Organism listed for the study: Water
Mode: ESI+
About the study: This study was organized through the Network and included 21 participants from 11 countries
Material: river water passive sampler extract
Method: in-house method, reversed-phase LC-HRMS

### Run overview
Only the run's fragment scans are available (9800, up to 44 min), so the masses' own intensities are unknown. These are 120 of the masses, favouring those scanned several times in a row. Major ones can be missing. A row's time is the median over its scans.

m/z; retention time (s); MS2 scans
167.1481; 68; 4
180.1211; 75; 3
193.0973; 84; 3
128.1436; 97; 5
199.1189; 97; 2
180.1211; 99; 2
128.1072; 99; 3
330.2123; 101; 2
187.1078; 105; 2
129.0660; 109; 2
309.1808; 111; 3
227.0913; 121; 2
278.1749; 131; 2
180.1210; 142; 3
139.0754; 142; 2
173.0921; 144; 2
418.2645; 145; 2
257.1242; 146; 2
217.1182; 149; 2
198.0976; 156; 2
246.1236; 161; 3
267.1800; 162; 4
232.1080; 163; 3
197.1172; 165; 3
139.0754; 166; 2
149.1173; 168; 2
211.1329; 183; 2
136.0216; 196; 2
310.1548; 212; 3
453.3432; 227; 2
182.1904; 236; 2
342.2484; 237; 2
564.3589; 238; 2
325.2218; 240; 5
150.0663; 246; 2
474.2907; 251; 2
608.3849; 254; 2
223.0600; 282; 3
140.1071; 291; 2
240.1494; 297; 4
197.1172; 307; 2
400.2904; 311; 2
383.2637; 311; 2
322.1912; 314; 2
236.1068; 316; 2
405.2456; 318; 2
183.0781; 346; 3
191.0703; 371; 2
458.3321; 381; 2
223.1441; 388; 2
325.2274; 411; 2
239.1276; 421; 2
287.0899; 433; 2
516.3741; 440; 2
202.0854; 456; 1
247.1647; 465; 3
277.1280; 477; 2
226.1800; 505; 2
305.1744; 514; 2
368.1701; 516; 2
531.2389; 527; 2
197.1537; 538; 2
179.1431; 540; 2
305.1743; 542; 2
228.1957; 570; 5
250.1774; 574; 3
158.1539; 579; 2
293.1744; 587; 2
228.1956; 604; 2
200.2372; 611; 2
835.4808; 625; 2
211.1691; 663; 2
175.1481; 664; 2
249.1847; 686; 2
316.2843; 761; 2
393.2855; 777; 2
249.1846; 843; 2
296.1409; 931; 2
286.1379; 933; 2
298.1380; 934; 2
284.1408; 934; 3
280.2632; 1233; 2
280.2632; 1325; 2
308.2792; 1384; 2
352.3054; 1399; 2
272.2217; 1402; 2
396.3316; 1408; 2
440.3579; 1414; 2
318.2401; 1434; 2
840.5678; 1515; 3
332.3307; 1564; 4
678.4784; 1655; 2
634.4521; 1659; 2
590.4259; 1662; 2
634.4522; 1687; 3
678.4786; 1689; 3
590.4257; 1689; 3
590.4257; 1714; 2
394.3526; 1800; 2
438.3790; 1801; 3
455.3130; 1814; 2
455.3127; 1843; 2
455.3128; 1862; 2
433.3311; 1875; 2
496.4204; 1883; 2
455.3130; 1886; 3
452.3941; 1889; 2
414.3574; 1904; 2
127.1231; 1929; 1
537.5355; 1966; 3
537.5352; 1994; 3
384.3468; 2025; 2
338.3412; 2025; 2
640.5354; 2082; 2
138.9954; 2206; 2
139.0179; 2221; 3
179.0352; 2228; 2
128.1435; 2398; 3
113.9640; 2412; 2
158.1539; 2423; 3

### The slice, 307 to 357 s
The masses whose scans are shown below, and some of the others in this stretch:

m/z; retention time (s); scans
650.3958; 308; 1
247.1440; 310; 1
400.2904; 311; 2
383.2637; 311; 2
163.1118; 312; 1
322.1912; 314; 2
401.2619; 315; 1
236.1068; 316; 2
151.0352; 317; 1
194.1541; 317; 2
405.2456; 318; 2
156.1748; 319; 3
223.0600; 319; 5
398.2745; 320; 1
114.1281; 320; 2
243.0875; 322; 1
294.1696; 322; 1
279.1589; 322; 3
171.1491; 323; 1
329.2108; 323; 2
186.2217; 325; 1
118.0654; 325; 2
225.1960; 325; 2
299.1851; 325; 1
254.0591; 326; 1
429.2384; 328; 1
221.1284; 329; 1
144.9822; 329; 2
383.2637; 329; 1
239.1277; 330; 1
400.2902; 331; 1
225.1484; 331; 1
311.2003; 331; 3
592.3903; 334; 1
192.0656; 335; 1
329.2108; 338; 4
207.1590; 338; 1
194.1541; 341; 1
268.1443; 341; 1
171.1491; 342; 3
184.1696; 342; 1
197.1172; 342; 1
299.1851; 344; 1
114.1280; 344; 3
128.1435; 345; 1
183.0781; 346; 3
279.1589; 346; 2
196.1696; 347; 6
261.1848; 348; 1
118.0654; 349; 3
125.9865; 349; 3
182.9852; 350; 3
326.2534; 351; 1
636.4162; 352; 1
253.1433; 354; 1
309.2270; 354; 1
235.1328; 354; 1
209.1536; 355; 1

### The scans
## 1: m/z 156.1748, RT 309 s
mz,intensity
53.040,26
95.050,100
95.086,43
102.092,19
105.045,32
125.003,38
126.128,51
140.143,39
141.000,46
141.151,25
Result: Ion formula probably C10H22N+. Some main peaks are unassigned, so the spectrum may be mixed.

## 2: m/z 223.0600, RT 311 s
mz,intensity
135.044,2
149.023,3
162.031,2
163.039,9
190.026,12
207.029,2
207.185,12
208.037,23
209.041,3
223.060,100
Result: [M+H]+ of C11H10O5; a weak lead is Isofraxidin, COc1cc2ccc(=O)oc2c(OC)c1O or something close to it. Class: Coumarins and derivatives.
Assigned peaks: 135.044 C8H7O2+ (C3H4O3 lost); 149.023 C8H5O3+ (C3H6O2 lost); 163.039 C9H7O3+ (C2H4O2 lost); 190.026 C10H6O4+•; 207.029 C10H7O5+ (CH4 lost); 208.037 C10H8O5+•; 223.060 C11H11O5+ (precursor)

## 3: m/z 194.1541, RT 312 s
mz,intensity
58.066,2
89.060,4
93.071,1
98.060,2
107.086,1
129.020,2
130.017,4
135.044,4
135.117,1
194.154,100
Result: Ion formula probably C12H20NO+. This spectrum alone may not be enough to confirm it.

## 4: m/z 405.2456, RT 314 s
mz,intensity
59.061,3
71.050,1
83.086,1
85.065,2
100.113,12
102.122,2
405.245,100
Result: The ion is C18H38NaO8+. This ion alone may not settle the call.

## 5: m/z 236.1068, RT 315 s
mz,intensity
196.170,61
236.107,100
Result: The ion is C16H14NO+. A better scan would help confirm this.

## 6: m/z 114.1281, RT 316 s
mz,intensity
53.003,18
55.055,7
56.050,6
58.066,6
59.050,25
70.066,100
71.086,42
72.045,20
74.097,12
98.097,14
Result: Ion formula probably C7H16N+.
Assigned peaks: 55.055 C4H7+ (C3H9N lost); 56.050 C3H6N+ (C4H10 lost); 58.066 C3H8N+ (C4H8 lost); 70.066 C4H8N+ (C3H8 lost); 71.086 C5H11+ (C2H5N lost); 74.097 C4H12N+ (C3H4 lost); 98.097 C6H12N+ (CH4 lost)

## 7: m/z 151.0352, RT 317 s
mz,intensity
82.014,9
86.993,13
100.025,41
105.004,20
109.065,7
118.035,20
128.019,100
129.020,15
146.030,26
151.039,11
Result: Likely magnesium adduct ion: MgC5H7N2O2+.

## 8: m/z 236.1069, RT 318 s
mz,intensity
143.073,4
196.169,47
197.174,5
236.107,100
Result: The ion is C16H14NO+. A better scan would help confirm this.

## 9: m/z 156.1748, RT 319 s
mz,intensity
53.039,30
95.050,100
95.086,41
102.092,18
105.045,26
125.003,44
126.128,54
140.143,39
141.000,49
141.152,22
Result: Ion formula probably C10H22N+. Some main peaks are unassigned, so the spectrum may be mixed.

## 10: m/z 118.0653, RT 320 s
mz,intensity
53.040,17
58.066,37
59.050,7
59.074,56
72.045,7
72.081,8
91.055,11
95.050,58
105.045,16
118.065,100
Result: Ion formula probably C8H8N+. This spectrum alone may not be enough to confirm it.

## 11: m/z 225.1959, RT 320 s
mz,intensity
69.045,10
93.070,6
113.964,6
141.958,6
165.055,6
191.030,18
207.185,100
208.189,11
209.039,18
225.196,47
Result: Ion C13H25N2O+, likely [M+H]+ of C13H24N2O; structure open.
Structure candidates for C13H24N2O [M+H]+, most likely first: 1-(1H-imidazol-2-yl)decan-1-ol, CCCCCCCCCC(O)c1ncc[nH]1 0.36; 1-(1H-imidazol-2-yl)decan-2-ol, CCCCCCCCC(O)Cc1ncc[nH]1 0.12; CCCCCCCCCC(O)c1cnc[nH]1 (in silico) 0.04; none of these 0.48
Assigned peaks: 69.045 C3H5N2+ (C10H20O lost); 93.070 C7H9+ (C6H16N2O lost); 207.185 C13H23N2+ (H2O lost); 225.196 C13H25N2O+ (precursor)

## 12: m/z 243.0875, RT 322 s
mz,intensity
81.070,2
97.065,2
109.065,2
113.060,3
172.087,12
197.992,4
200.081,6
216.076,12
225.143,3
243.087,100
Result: [M+H]+ of C12H10N4O2: lumichrome, Cc1cc2nc3[nH]c(=O)[nH]c(=O)c3nc2cc1C.

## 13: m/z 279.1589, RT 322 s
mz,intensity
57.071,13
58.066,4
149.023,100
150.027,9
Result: Ion C16H23O4+, likely [M+H]+ of C16H22O4; structure open. Class: Benzene and substituted derivatives.
Assigned peaks: 57.071 C4H9+; 149.023 C8H5O3+ (C8H18O lost)

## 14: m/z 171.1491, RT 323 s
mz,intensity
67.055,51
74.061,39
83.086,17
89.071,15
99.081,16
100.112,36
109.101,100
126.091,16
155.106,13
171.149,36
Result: Ion C9H19N2O+, likely [M+H]+ of C9H18N2O; structure open.
Assigned peaks: 67.055 C5H7+ (C4H12N2O lost); 74.061 C3H8NO+ (C6H11N lost); 83.086 C6H11+ (C3H8N2O lost); 89.071 C3H9N2O+ (C6H10 lost); 99.081 C6H11O+ (C3H8N2 lost); 100.112 C6H14N+ (C3H5NO lost); 109.101 C8H13+ (CH6N2O lost); 126.091 C7H12NO+ (C2H7N lost); 171.149 C9H19N2O+ (precursor)

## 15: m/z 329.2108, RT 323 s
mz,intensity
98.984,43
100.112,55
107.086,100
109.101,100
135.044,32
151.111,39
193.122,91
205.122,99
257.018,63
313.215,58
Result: Ion C21H29O3+, likely [M+H]+ of C21H28O3; structure open.
Assigned peaks: 107.086 C8H11+; 109.101 C8H13+; 135.044 C8H7O2+ (C13H22O lost); 151.111 C10H15O+ (C11H14O2 lost); 193.122 C12H17O2+ (C9H12O lost); 205.122 C13H17O2+ (C8H12O lost)

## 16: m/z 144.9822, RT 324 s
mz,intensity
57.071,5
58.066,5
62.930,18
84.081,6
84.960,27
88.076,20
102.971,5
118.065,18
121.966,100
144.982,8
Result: Likely iron adduct ion: FeC3H7NO2+.

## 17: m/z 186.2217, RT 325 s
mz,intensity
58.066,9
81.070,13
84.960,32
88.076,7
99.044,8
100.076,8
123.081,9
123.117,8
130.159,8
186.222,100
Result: Ion formula probably C12H28N+. This spectrum alone may not be enough to confirm it.

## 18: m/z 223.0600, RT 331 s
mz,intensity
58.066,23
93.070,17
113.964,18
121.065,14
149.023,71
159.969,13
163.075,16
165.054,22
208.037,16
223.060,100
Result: Ion C11H11O5+, likely [M+H]+ of C11H10O5; structure open.
Assigned peaks: 93.070 C7H9+ (C4H2O5 lost); 121.065 C8H9O+ (C3H2O4 lost); 149.023 C8H5O3+ (C3H6O2 lost); 165.054 C9H9O3+ (C2H2O2 lost); 208.037 C10H8O5+•; 223.060 C11H11O5+ (precursor)

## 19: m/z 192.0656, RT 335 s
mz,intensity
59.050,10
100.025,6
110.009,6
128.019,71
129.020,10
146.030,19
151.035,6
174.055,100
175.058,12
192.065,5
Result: The ion is C10H10NO3+.

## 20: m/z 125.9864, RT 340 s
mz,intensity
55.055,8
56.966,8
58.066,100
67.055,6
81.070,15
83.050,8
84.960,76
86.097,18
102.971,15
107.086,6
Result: Likely inorganic or metal-containing ion. A better scan would help confirm this.

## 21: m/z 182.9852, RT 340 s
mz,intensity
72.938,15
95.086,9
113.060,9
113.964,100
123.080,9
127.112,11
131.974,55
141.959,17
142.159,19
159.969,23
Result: Likely inorganic or metal-containing ion. A better scan would help confirm this.

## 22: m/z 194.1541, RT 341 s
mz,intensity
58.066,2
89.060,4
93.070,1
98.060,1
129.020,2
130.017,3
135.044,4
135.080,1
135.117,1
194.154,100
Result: Ion formula probably C12H20NO+. This spectrum alone may not be enough to confirm it.

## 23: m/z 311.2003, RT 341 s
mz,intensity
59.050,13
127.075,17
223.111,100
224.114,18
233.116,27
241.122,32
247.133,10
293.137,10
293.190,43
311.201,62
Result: Ion C21H27O2+, likely [M+H]+ of C21H26O2; structure open.
Structure candidates for C21H26O2 [M+H]+, most likely first: Cannabinol, CCCCCc1cc(O)c2c(c1)OC(C)(C)c1ccc(C)cc1-2 0.25; none of these 0.75
Assigned peaks: 59.050 C3H7O+; 127.075 C7H11O2+ (C14H16 lost); 223.111 C16H15O+ (C5H12O lost); 241.122 C16H17O2+ (C5H10 lost); 293.190 C21H25O+ (H2O lost); 311.201 C21H27O2+ (precursor)

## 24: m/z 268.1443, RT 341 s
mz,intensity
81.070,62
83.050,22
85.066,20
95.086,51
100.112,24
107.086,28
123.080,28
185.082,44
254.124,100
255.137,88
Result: The ion is C16H18N3O+. A better scan would help confirm this.
Assigned peaks: 81.070 C6H9+ (C10H9N3O lost); 83.050 C5H7O+ (C11H11N3 lost); 85.066 C5H9O+ (C11H9N3 lost); 95.086 C7H11+ (C9H7N3O lost); 107.086 C8H11+ (C8H7N3O lost); 123.080 C8H11O+ (C8H7N3 lost); 255.137 C15H17N3O+•

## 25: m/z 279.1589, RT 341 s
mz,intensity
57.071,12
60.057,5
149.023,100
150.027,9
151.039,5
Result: Ion C16H23O4+, likely [M+H]+ of C16H22O4; structure open. Class: Benzene and substituted derivatives.
Assigned peaks: 57.071 C4H9+; 149.023 C8H5O3+ (C8H18O lost); 151.039 C8H7O3+ (C8H16O lost)

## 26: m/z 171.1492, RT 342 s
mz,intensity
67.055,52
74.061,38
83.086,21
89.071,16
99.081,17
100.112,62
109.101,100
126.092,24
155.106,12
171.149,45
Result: Ion C9H19N2O+, likely [M+H]+ of C9H18N2O; structure open.
Assigned peaks: 67.055 C5H7+ (C4H12N2O lost); 74.061 C3H8NO+ (C6H11N lost); 83.086 C6H11+ (C3H8N2O lost); 89.071 C3H9N2O+ (C6H10 lost); 99.081 C6H11O+ (C3H8N2 lost); 100.112 C6H14N+ (C3H5NO lost); 109.101 C8H13+ (CH6N2O lost); 126.092 C7H12NO+ (C2H7N lost); 171.149 C9H19N2O+ (precursor)

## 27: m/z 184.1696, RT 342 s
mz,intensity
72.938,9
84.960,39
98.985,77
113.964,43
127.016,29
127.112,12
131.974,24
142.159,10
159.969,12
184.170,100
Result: Mass differences fit C2H2O to 142.159. By mass alone: 142.159 C9H20N+, 127.112 C8H15O+. No formula scored well. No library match.

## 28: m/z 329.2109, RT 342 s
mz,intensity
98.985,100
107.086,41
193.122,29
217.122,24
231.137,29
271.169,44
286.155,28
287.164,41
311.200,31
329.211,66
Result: Ion C21H29O3+, likely [M+H]+ of C21H28O3; structure open. Class: Benzopyrans.
Structure candidates for C21H28O3 [M+H]+, most likely first: CCCCCc1cc(O)c2c(c1)OC(C)(C)C1=C2C(=O)C(C)CC1 0.08; CCCCCc1cc(O)c2c(c1)OC(C)(C)C1=C2CC(C)CC1=O 0.08; none of these 0.84
Assigned peaks: 107.086 C8H11+; 193.122 C12H17O2+ (C9H12O lost); 217.122 C14H17O2+ (C7H12O lost); 231.137 C15H19O2+ (C6H10O lost); 271.169 C18H23O2+ (C3H6O lost); 287.164 C18H23O3+ (C3H6 lost); 311.200 C21H27O2+ (H2O lost); 329.211 C21H29O3+ (precursor)

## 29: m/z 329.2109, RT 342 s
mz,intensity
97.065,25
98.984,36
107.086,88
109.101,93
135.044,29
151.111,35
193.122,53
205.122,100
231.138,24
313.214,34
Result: Ion C21H29O3+, likely [M+H]+ of C21H28O3; structure open.
Assigned peaks: 97.065 C6H9O+; 107.086 C8H11+; 109.101 C8H13+; 135.044 C8H7O2+ (C13H22O lost); 151.111 C10H15O+ (C11H14O2 lost); 193.122 C12H17O2+ (C9H12O lost); 205.122 C13H17O2+ (C8H12O lost); 231.138 C15H19O2+ (C6H10O lost)

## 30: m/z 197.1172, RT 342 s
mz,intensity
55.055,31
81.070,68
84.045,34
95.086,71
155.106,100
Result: Ion C11H17O3+, likely [M+H]+ of C11H16O3; structure open.
Assigned peaks: 55.055 C4H7+ (C7H10O3 lost); 81.070 C6H9+ (C5H8O3 lost); 95.086 C7H11+ (C4H6O3 lost); 155.106 C9H15O2+ (C2H2O lost)

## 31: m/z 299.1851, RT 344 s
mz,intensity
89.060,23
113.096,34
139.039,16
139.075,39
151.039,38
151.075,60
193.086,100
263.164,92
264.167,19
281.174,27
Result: Ion C16H27O5+, likely [M+H]+ of C16H26O5; structure open.
Assigned peaks: 89.060 C4H9O2+; 113.096 C7H13O+ (C9H14O4 lost); 139.039 C7H7O3+ (C9H20O2 lost); 139.075 C8H11O2+ (C8H16O3 lost); 151.039 C8H7O3+; 151.075 C9H11O2+ (C7H16O3 lost); 263.164 C16H23O3+ (2 H2O lost); 281.174 C16H25O4+ (H2O lost)

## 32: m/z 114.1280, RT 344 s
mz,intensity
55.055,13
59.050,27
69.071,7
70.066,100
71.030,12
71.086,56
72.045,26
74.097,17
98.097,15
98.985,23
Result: Ion formula probably C7H16N+.
Assigned peaks: 55.055 C4H7+ (C3H9N lost); 69.071 C5H9+ (C2H7N lost); 70.066 C4H8N+ (C3H8 lost); 71.086 C5H11+ (C2H5N lost); 74.097 C4H12N+ (C3H4 lost); 98.097 C6H12N+ (CH4 lost)

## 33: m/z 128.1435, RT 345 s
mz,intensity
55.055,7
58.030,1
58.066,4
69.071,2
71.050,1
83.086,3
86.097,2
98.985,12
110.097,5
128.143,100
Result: Ion formula probably C8H18N+. This spectrum alone may not be enough to confirm it.

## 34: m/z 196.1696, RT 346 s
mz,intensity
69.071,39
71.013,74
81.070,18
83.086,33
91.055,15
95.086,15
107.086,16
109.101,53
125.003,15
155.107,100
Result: Ion formula probably C12H22NO+.
Assigned peaks: 69.071 C5H9+ (C7H13NO lost); 81.070 C6H9+ (C6H13NO lost); 83.086 C6H11+ (C6H11NO lost); 91.055 C7H7+; 95.086 C7H11+ (C5H11NO lost); 107.086 C8H11+ (C4H11NO lost); 109.101 C8H13+ (C4H9NO lost)

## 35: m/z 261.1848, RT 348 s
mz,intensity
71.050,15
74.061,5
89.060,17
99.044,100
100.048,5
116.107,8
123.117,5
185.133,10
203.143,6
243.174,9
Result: The ion is C17H25O2+.
Assigned peaks: 71.050 C4H7O+ (C13H18O lost); 99.044 C5H7O2+ (C12H18 lost); 123.117 C9H15+ (C8H10O2 lost); 185.133 C14H17+ (C3H8O2 lost); 203.143 C14H19O+ (C3H6O lost); 243.174 C17H23O+ (H2O lost)

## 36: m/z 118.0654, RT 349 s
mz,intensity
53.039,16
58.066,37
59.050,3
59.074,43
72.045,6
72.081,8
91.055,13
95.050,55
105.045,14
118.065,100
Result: Ion formula probably C8H8N+. This spectrum alone may not be enough to confirm it.

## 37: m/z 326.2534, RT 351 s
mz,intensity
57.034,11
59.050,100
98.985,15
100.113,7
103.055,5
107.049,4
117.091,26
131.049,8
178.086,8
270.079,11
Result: Tentatively PPG (5), CC(O)COC(C)COC(C)COC(C)COC(C)CO (C15H32O6, [M+NH4]+). Class: Organooxygen compounds.
Structure candidates for C15H32O6 [M+NH4]+, most likely first: PPG (5), CC(O)COC(C)COC(C)COC(C)COC(C)CO 0.56; OCCCOCCCOCCCOCCCOCCCO 0.19; none of these 0.25
Assigned peaks: 57.034 C3H5O+; 59.050 C3H7O+; 103.055 C8H7+; 107.049 C7H7O+; 117.091 C6H13O2+

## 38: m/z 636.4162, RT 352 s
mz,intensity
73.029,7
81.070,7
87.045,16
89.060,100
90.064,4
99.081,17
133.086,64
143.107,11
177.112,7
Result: Ion C28H62NO14+, likely [M+NH4]+ of C28H58O14; structure open.
Assigned peaks: 73.029 C3H5O2+; 81.070 C6H9+; 87.045 C4H7O2+; 89.060 C4H9O2+; 99.081 C6H11O+; 133.086 C6H13O3+; 143.107 C8H15O2+; 177.112 C8H17O4+

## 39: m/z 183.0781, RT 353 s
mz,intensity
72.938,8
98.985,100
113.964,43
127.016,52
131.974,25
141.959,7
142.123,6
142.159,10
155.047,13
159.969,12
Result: [M+H]+ of C6H15O4P: Triethyl phosphate, CCOP(=O)(OCC)OCC. Class: Organic phosphoric acids and derivatives.
Structure candidates for C6H15O4P [M+H]+, most likely first: Triethyl phosphate, CCOP(=O)(OCC)OCC 0.95; none of these 0.05
Assigned peaks: 98.985 H4O4P+ (C6H12 lost); 127.016 C2H8O4P+ (C4H8 lost); 155.047 C4H12O4P+ (C2H4 lost)

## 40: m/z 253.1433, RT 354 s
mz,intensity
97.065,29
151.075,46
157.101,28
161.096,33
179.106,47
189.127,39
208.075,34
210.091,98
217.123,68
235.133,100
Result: Ion C14H21O4+, likely [M+H]+ of C14H20O4; structure open.
Structure candidates for C14H20O4 [M+H]+, most likely first: CC1CCC2CC(=O)OC3OC4(C)CCC1C23O4 0.07; CC1CCC2CC(=O)OC2C2(C)C(=O)CCC12O 0.03; none of these 0.90
Assigned peaks: 97.065 C6H9O+ (C8H12O3 lost); 151.075 C9H11O2+ (C5H10O2 lost); 157.101 C12H13+; 161.096 C11H13O+ (C3H8O3 lost); 179.106 C11H15O2+ (C3H6O2 lost); 189.127 C13H17O+ (CH2O2 + H2O lost); 217.123 C14H17O2+ (2 H2O lost); 235.133 C14H19O3+ (H2O lost)

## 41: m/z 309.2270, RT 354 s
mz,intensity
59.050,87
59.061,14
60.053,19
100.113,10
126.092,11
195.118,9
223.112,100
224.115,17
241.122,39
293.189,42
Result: Ion formula probably C15H33O6+. Some main peaks are unassigned, so the spectrum may be mixed.

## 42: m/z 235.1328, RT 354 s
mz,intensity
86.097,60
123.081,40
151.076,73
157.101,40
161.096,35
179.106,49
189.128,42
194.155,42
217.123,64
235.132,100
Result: Elutes with scan 40, and together they fit one molecule, C14H20O4, as [M+H]+ there and [M+H-H2O]+ here. Without that clue: Mass differences fit H2O to 217.123, CH2O2 to 189.128. By mass alone: 157.101 C12H13+, 151.076 C9H11O2+, 123.081 C8H11O+. No formula scored well. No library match.

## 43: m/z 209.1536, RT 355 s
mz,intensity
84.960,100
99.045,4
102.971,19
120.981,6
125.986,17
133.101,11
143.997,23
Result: The ion is C13H21O2+. A better scan would help confirm this. Some main peaks are unassigned, so the spectrum may be mixed.

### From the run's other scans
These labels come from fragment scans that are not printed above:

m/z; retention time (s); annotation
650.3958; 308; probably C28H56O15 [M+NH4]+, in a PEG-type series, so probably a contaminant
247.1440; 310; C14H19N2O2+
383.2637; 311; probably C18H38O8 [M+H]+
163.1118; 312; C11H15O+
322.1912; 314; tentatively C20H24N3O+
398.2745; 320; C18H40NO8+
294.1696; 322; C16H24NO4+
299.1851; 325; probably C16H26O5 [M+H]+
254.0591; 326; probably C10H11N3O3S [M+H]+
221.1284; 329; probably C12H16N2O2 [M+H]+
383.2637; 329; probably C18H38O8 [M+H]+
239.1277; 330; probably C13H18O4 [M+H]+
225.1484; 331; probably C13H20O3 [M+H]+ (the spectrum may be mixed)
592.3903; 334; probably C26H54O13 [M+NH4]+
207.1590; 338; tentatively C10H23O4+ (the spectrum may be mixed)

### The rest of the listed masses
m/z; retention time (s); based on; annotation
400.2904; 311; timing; probably [M+NH4]+ of the molecule that gives 383.2637 (C18H38O8)
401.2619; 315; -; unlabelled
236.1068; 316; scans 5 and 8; probably C16H14NO+
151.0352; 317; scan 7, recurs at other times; probably a magnesium adduct ion (perhaps background, or a peak's tail)
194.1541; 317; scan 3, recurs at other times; tentatively C12H20NO+ (perhaps background, or a peak's tail)
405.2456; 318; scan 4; probably C18H38NaO8+
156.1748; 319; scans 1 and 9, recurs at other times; tentatively C10H22N+ (the spectrum may be mixed) (perhaps background, or a peak's tail)
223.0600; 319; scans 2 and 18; tentatively Isofraxidin or an isomer, C11H10O5 [M+H]+
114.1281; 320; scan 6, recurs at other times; tentatively C7H16N+ (perhaps background, or a peak's tail)
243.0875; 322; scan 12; likely lumichrome, C12H10N4O2 [M+H]+
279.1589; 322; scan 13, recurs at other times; probably C16H22O4 [M+H]+ (perhaps background, or a peak's tail)
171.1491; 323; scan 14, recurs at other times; probably C9H18N2O [M+H]+ (perhaps background, or a peak's tail)
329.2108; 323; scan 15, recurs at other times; probably C21H28O3 [M+H]+ (perhaps background, or a peak's tail)
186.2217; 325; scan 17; tentatively C12H28N+
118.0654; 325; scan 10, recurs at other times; tentatively C8H8N+ (perhaps background, or a peak's tail)
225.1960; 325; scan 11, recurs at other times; probably C13H24N2O [M+H]+ (perhaps background, or a peak's tail)
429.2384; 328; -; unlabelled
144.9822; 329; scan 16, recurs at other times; probably an iron adduct ion (perhaps background, or a peak's tail)
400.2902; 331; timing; probably [M+NH4]+ of the molecule that gives 383.2637 (C18H38O8)
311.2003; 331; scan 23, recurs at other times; probably C21H26O2 [M+H]+ (perhaps background, or a peak's tail)
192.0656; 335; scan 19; probably C10H10NO3+
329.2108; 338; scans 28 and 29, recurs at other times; probably C21H28O3 [M+H]+ (perhaps background, or a peak's tail)
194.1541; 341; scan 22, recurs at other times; tentatively C12H20NO+ (perhaps background, or a peak's tail)
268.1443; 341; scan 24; probably C16H18N3O+
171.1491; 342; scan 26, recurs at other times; probably C9H18N2O [M+H]+ (perhaps background, or a peak's tail)
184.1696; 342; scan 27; unlabelled
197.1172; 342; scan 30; probably C11H16O3 [M+H]+
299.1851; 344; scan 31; probably C16H26O5 [M+H]+
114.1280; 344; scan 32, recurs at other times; tentatively C7H16N+ (perhaps background, or a peak's tail)
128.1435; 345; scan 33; tentatively C8H18N+
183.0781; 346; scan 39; Triethyl phosphate, C6H15O4P [M+H]+, usually a lab contaminant
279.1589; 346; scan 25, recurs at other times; probably C16H22O4 [M+H]+ (perhaps background, or a peak's tail)
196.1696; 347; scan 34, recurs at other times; tentatively C12H22NO+ (perhaps background, or a peak's tail)
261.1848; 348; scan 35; C17H25O2+
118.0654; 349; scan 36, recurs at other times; tentatively C8H8N+ (perhaps background, or a peak's tail)
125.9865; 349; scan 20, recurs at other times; probably an inorganic or metal-containing ion (perhaps background, or a peak's tail)
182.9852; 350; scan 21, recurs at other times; probably an inorganic or metal-containing ion (perhaps background, or a peak's tail)
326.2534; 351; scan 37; tentatively PPG (5), C15H32O6 [M+NH4]+, usually a lab contaminant
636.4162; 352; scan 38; probably C28H58O14 [M+NH4]+
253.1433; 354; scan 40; probably C14H20O4 [M+H]+
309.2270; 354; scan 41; tentatively C15H33O6+ (the spectrum may be mixed)
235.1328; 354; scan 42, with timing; probably [M+H-H2O]+ of the molecule that gives 253.1433 (C14H20O4)
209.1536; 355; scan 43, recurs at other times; probably C13H21O2+ (the spectrum may be mixed) (perhaps background, or a peak's tail)

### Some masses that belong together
- At 311 s, 2 masses probably come from one molecule, C18H38O8: 383.2637 [M+H]+ and 400.2904 [M+NH4]+.
- At 329 s, 2 masses probably come from one molecule, C18H38O8: 383.2637 [M+H]+ and 400.2902 [M+NH4]+.
- At 354 s, 2 masses probably come from one molecule, C14H20O4: 253.1433 [M+H]+ and 235.1328 [M+H-H2O]+.